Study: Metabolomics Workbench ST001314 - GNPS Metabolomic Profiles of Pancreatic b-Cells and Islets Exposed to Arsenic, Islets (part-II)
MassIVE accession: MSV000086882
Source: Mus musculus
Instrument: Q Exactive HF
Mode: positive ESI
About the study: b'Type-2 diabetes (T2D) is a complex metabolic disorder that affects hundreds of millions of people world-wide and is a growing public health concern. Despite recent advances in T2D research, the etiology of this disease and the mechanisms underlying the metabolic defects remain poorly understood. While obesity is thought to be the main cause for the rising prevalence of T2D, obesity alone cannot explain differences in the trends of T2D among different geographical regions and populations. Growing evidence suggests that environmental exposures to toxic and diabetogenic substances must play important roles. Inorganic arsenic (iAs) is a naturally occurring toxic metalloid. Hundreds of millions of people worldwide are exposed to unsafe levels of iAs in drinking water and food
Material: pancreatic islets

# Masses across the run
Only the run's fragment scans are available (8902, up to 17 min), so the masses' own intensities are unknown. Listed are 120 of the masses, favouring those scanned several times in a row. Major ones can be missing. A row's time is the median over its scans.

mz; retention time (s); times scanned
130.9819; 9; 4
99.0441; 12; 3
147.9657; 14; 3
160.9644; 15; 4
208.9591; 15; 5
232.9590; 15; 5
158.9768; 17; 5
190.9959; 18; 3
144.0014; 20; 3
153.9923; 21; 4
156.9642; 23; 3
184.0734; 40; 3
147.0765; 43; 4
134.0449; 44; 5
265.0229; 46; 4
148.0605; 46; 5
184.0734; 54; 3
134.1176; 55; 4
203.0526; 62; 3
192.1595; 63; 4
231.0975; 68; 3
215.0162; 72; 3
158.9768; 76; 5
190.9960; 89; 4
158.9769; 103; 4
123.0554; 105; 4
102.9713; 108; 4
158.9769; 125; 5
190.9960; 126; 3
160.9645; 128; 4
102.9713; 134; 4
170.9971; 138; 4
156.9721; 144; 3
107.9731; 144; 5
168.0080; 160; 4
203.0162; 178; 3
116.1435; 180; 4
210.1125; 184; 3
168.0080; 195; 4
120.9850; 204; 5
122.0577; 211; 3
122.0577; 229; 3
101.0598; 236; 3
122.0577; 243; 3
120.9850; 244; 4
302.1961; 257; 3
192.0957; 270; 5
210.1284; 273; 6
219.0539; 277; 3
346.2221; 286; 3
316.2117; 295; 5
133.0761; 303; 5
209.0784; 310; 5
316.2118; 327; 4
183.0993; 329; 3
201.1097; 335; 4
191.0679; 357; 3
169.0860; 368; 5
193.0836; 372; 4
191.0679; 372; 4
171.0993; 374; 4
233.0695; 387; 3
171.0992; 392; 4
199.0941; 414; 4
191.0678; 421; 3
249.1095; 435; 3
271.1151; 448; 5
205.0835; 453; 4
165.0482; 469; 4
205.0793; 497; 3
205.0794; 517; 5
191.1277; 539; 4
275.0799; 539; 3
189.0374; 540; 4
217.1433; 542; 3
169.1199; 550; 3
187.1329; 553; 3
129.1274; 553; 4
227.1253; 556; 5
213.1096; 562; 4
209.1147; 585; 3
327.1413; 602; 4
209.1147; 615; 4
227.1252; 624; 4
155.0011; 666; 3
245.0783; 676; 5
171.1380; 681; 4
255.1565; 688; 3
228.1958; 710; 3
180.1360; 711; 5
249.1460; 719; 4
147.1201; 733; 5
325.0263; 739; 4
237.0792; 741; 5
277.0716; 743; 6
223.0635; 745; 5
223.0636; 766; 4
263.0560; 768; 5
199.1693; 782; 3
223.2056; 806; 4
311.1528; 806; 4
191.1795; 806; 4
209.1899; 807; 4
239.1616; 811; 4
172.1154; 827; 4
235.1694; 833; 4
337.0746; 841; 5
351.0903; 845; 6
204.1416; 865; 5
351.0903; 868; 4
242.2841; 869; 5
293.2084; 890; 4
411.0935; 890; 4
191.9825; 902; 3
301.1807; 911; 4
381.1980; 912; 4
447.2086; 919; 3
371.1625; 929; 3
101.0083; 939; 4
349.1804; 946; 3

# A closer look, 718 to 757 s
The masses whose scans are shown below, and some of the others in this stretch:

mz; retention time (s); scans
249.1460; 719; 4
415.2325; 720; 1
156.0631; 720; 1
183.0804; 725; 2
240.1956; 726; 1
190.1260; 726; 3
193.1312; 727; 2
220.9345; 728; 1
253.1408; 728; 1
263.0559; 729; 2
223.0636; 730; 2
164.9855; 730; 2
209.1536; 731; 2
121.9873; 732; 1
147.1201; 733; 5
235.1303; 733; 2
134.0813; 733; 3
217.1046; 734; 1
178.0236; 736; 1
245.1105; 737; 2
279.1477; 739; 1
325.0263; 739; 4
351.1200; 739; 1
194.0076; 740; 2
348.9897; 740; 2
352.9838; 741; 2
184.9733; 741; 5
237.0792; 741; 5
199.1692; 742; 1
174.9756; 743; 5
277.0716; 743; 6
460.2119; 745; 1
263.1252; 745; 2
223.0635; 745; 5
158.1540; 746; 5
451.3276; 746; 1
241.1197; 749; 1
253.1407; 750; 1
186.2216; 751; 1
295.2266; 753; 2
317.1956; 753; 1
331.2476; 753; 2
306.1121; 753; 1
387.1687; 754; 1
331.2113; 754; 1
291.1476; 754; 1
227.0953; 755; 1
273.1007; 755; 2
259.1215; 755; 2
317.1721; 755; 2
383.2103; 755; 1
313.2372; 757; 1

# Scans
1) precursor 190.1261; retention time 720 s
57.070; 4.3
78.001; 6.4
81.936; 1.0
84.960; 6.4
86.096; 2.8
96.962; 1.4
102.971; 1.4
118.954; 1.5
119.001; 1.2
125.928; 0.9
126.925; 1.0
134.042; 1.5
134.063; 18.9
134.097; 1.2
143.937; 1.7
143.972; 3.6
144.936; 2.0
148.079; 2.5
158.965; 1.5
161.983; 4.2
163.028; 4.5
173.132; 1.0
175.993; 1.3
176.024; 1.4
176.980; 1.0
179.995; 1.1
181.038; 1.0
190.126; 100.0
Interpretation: Best ion formula, uncertain: C9H20NOS+.
Peak formulas, by exact mass: 57.070 C4H9+; 78.001 CH4NOS+; 86.096 C5H12N+; 134.063 C5H12NOS+; 148.079 C6H14NOS+; 190.126 C9H20NOS+ (precursor)

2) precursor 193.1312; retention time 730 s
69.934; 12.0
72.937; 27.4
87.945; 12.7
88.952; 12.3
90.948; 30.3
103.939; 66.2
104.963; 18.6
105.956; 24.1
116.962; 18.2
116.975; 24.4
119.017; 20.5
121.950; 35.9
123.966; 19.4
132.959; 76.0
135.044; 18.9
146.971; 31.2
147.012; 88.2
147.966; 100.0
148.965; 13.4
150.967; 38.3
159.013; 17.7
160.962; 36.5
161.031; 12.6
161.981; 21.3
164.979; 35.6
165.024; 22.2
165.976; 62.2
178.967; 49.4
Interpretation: Reads as inorganic or metal-containing ion.

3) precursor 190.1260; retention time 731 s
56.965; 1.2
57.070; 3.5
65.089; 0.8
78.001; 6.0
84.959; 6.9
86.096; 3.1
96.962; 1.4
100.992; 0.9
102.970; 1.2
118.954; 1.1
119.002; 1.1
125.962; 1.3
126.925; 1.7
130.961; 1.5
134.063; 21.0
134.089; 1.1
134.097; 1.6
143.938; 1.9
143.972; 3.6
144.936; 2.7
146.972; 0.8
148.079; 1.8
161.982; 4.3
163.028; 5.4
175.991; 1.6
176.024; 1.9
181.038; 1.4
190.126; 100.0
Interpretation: Best ion formula, uncertain: C9H20NOS+.
Peak formulas, by exact mass: 57.070 C4H9+; 78.001 CH4NOS+; 86.096 C5H12N+; 134.063 C5H12NOS+; 148.079 C6H14NOS+; 190.126 C9H20NOS+ (precursor)

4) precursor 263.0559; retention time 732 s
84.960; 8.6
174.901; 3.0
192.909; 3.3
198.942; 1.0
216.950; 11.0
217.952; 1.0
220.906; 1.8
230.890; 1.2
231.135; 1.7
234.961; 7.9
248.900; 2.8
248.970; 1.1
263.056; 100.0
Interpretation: Reads as inorganic or metal-containing ion.

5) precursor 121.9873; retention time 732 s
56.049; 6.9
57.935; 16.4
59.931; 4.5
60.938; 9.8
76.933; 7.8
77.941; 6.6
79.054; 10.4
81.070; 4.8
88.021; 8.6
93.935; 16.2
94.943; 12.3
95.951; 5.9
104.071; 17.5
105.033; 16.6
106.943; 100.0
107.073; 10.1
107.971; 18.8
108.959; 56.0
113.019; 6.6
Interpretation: Reads as inorganic or metal-containing ion.

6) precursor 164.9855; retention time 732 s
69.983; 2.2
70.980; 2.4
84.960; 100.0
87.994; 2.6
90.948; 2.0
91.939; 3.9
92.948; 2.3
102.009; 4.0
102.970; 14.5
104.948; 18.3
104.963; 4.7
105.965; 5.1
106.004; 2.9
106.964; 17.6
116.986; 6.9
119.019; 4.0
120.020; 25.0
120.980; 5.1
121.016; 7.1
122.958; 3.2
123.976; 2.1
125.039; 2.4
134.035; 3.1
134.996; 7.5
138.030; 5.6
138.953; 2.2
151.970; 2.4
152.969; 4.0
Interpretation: Reads as inorganic or metal-containing ion.

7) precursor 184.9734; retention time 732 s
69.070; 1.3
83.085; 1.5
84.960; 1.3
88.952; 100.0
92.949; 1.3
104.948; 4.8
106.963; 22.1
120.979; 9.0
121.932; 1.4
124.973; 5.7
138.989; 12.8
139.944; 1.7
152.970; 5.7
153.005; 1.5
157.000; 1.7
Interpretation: Reads as inorganic or metal-containing ion.

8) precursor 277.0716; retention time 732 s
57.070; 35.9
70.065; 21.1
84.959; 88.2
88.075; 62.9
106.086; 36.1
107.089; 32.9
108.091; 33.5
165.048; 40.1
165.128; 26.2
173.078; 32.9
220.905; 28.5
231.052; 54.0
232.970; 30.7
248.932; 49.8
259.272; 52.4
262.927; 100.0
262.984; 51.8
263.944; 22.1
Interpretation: No confident match or formula.

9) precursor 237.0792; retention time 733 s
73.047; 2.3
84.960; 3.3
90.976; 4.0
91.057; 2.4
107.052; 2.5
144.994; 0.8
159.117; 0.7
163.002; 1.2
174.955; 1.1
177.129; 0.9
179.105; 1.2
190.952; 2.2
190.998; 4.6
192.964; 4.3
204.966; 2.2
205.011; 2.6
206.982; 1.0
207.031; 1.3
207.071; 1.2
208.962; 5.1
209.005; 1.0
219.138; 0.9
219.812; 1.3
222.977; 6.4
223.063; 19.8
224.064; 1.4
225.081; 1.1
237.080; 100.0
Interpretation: Reads as siloxane background ion.

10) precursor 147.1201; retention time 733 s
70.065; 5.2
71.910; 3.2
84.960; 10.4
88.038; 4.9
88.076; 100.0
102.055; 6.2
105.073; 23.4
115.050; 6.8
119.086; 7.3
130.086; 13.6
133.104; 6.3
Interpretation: Best ion formula, uncertain: C8H19S+. Some main peaks are unassigned, so the spectrum may be mixed.

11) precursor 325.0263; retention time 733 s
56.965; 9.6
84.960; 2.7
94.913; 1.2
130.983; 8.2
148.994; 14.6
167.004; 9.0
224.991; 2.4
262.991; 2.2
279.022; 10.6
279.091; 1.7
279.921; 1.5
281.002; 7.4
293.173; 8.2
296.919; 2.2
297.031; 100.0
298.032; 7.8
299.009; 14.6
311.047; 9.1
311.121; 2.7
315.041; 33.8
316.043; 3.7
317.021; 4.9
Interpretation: Likely calcium adduct ion: CaC9H17O8S+.

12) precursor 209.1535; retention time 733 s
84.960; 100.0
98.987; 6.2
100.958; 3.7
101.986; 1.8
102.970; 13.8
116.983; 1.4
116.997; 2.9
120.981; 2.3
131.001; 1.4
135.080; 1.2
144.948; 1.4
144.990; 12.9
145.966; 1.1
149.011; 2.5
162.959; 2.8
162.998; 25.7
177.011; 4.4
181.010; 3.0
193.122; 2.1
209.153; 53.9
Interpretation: Best ion formula, uncertain: C13H21O2+. The call may need more than this one scan. Some main peaks are unassigned, so the spectrum may be mixed.

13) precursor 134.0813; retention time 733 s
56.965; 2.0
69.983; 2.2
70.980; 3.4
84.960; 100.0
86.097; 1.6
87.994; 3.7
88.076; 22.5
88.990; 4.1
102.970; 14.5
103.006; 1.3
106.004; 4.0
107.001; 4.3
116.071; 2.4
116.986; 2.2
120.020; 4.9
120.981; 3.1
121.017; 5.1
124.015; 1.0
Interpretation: Best ion formula, uncertain: C5H12NO3+. This ion alone may not settle the call. Some main peaks are unassigned, so the spectrum may be mixed.

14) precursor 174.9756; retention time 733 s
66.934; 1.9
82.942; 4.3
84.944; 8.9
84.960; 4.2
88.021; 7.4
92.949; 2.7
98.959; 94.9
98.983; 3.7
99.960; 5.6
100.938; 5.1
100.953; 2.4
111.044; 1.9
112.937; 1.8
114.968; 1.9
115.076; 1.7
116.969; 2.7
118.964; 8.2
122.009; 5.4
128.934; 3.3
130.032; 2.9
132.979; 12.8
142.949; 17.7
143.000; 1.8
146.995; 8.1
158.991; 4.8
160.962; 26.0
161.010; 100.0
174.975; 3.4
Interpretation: Reads as inorganic or metal-containing ion.

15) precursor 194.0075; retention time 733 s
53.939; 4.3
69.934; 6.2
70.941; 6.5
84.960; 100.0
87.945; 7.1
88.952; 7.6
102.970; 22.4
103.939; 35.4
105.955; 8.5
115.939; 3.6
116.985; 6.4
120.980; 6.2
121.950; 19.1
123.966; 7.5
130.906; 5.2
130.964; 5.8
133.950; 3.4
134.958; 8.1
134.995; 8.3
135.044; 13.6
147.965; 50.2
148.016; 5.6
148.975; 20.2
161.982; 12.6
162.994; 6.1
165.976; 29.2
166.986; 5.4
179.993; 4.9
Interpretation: Reads as inorganic or metal-containing ion.

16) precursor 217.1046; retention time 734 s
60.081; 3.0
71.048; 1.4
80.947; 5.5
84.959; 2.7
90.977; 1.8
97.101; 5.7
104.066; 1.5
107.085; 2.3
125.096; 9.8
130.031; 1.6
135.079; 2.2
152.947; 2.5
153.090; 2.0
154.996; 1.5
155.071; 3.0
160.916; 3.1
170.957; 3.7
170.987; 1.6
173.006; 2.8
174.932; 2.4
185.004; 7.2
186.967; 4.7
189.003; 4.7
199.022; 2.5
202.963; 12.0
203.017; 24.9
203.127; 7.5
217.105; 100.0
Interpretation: No confident match or formula.

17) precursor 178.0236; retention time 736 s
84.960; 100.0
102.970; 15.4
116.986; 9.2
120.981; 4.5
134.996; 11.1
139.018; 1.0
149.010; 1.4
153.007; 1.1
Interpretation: Reads as inorganic or metal-containing ion.

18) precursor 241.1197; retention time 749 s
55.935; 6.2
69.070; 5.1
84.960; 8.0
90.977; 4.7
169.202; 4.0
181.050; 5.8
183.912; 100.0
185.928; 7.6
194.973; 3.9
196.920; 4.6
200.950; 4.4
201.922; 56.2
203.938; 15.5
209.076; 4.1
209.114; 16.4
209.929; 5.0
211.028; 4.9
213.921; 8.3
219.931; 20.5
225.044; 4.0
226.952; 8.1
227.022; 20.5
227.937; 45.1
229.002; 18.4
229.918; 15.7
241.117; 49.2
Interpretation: Reads as inorganic or metal-containing ion.

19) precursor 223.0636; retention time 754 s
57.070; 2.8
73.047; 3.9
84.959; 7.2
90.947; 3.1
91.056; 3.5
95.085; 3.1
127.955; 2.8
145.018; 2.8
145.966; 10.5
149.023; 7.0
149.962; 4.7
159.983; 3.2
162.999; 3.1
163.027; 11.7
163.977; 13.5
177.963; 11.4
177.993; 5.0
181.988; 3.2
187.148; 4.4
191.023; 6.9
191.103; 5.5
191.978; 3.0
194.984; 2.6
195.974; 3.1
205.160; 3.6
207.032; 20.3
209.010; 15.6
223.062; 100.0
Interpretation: Not annotated.

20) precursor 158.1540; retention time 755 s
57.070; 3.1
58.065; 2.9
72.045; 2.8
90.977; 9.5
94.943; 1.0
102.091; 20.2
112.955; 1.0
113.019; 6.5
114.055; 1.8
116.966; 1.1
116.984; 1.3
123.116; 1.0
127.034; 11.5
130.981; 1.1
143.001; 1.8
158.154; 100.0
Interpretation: Best ion formula, uncertain: C9H20NO+.
Peak formulas, by exact mass: 57.070 C4H9+; 58.065 C3H8N+; 72.045 C3H6NO+; 102.091 C5H12NO+; 123.116 C9H15+; 158.154 C9H20NO+ (precursor)

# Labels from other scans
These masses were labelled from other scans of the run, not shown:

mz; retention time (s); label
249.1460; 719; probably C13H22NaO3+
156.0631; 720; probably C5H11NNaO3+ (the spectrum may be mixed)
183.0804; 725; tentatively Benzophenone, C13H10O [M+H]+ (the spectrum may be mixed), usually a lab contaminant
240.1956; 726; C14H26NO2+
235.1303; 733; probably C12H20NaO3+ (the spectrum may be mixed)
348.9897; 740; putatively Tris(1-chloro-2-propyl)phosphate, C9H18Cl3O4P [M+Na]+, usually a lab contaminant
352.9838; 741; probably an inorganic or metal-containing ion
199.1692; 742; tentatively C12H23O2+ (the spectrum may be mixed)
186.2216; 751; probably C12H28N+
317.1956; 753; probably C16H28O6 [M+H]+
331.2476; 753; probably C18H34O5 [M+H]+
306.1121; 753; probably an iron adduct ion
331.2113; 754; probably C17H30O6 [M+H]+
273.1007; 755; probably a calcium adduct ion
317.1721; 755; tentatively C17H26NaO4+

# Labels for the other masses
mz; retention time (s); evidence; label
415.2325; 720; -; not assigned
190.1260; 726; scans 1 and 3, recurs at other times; tentatively C9H20NOS+ (perhaps background, or a peak's tail)
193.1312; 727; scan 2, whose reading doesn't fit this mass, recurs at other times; not assigned (perhaps background, or a peak's tail)
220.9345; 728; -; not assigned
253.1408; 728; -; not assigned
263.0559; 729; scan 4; probably an inorganic or metal-containing ion
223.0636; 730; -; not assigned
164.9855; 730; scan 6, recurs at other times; probably an inorganic or metal-containing ion (perhaps background, or a peak's tail)
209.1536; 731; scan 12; tentatively C13H21O2+ (the spectrum may be mixed)
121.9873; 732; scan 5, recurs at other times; probably an inorganic or metal-containing ion (perhaps background, or a peak's tail)
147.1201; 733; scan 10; tentatively C8H19S+ (the spectrum may be mixed)
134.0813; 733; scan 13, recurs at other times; tentatively C5H12NO3+ (the spectrum may be mixed) (perhaps background, or a peak's tail)
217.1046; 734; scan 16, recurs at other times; not assigned (perhaps background, or a peak's tail)
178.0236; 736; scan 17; probably an inorganic or metal-containing ion
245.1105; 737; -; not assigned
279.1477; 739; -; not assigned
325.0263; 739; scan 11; probably a calcium adduct ion
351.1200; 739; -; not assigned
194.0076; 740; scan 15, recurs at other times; probably an inorganic or metal-containing ion (perhaps background, or a peak's tail)
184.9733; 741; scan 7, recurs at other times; probably an inorganic or metal-containing ion (perhaps background, or a peak's tail)
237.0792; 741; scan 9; probably a siloxane background ion
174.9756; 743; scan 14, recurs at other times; probably an inorganic or metal-containing ion (perhaps background, or a peak's tail)
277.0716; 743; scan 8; not assigned
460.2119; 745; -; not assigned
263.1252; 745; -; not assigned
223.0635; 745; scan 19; not assigned
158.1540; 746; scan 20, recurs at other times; tentatively C9H20NO+ (perhaps background, or a peak's tail)
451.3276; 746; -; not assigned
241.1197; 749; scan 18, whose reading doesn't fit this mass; not assigned
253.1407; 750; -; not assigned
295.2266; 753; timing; probably [M+H-2H2O]+ of the molecule that gives 331.2476 (C18H34O5)
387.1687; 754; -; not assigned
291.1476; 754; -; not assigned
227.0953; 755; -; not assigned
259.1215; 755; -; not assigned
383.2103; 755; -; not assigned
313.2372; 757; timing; probably [M+H-H2O]+ of the molecule that gives 331.2476 (C18H34O5)

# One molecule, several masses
- At 753 s, 3 masses probably come from one molecule, C18H34O5: 331.2476 [M+H]+, 313.2372 [M+H-H2O]+ and 295.2266 [M+H-2H2O]+.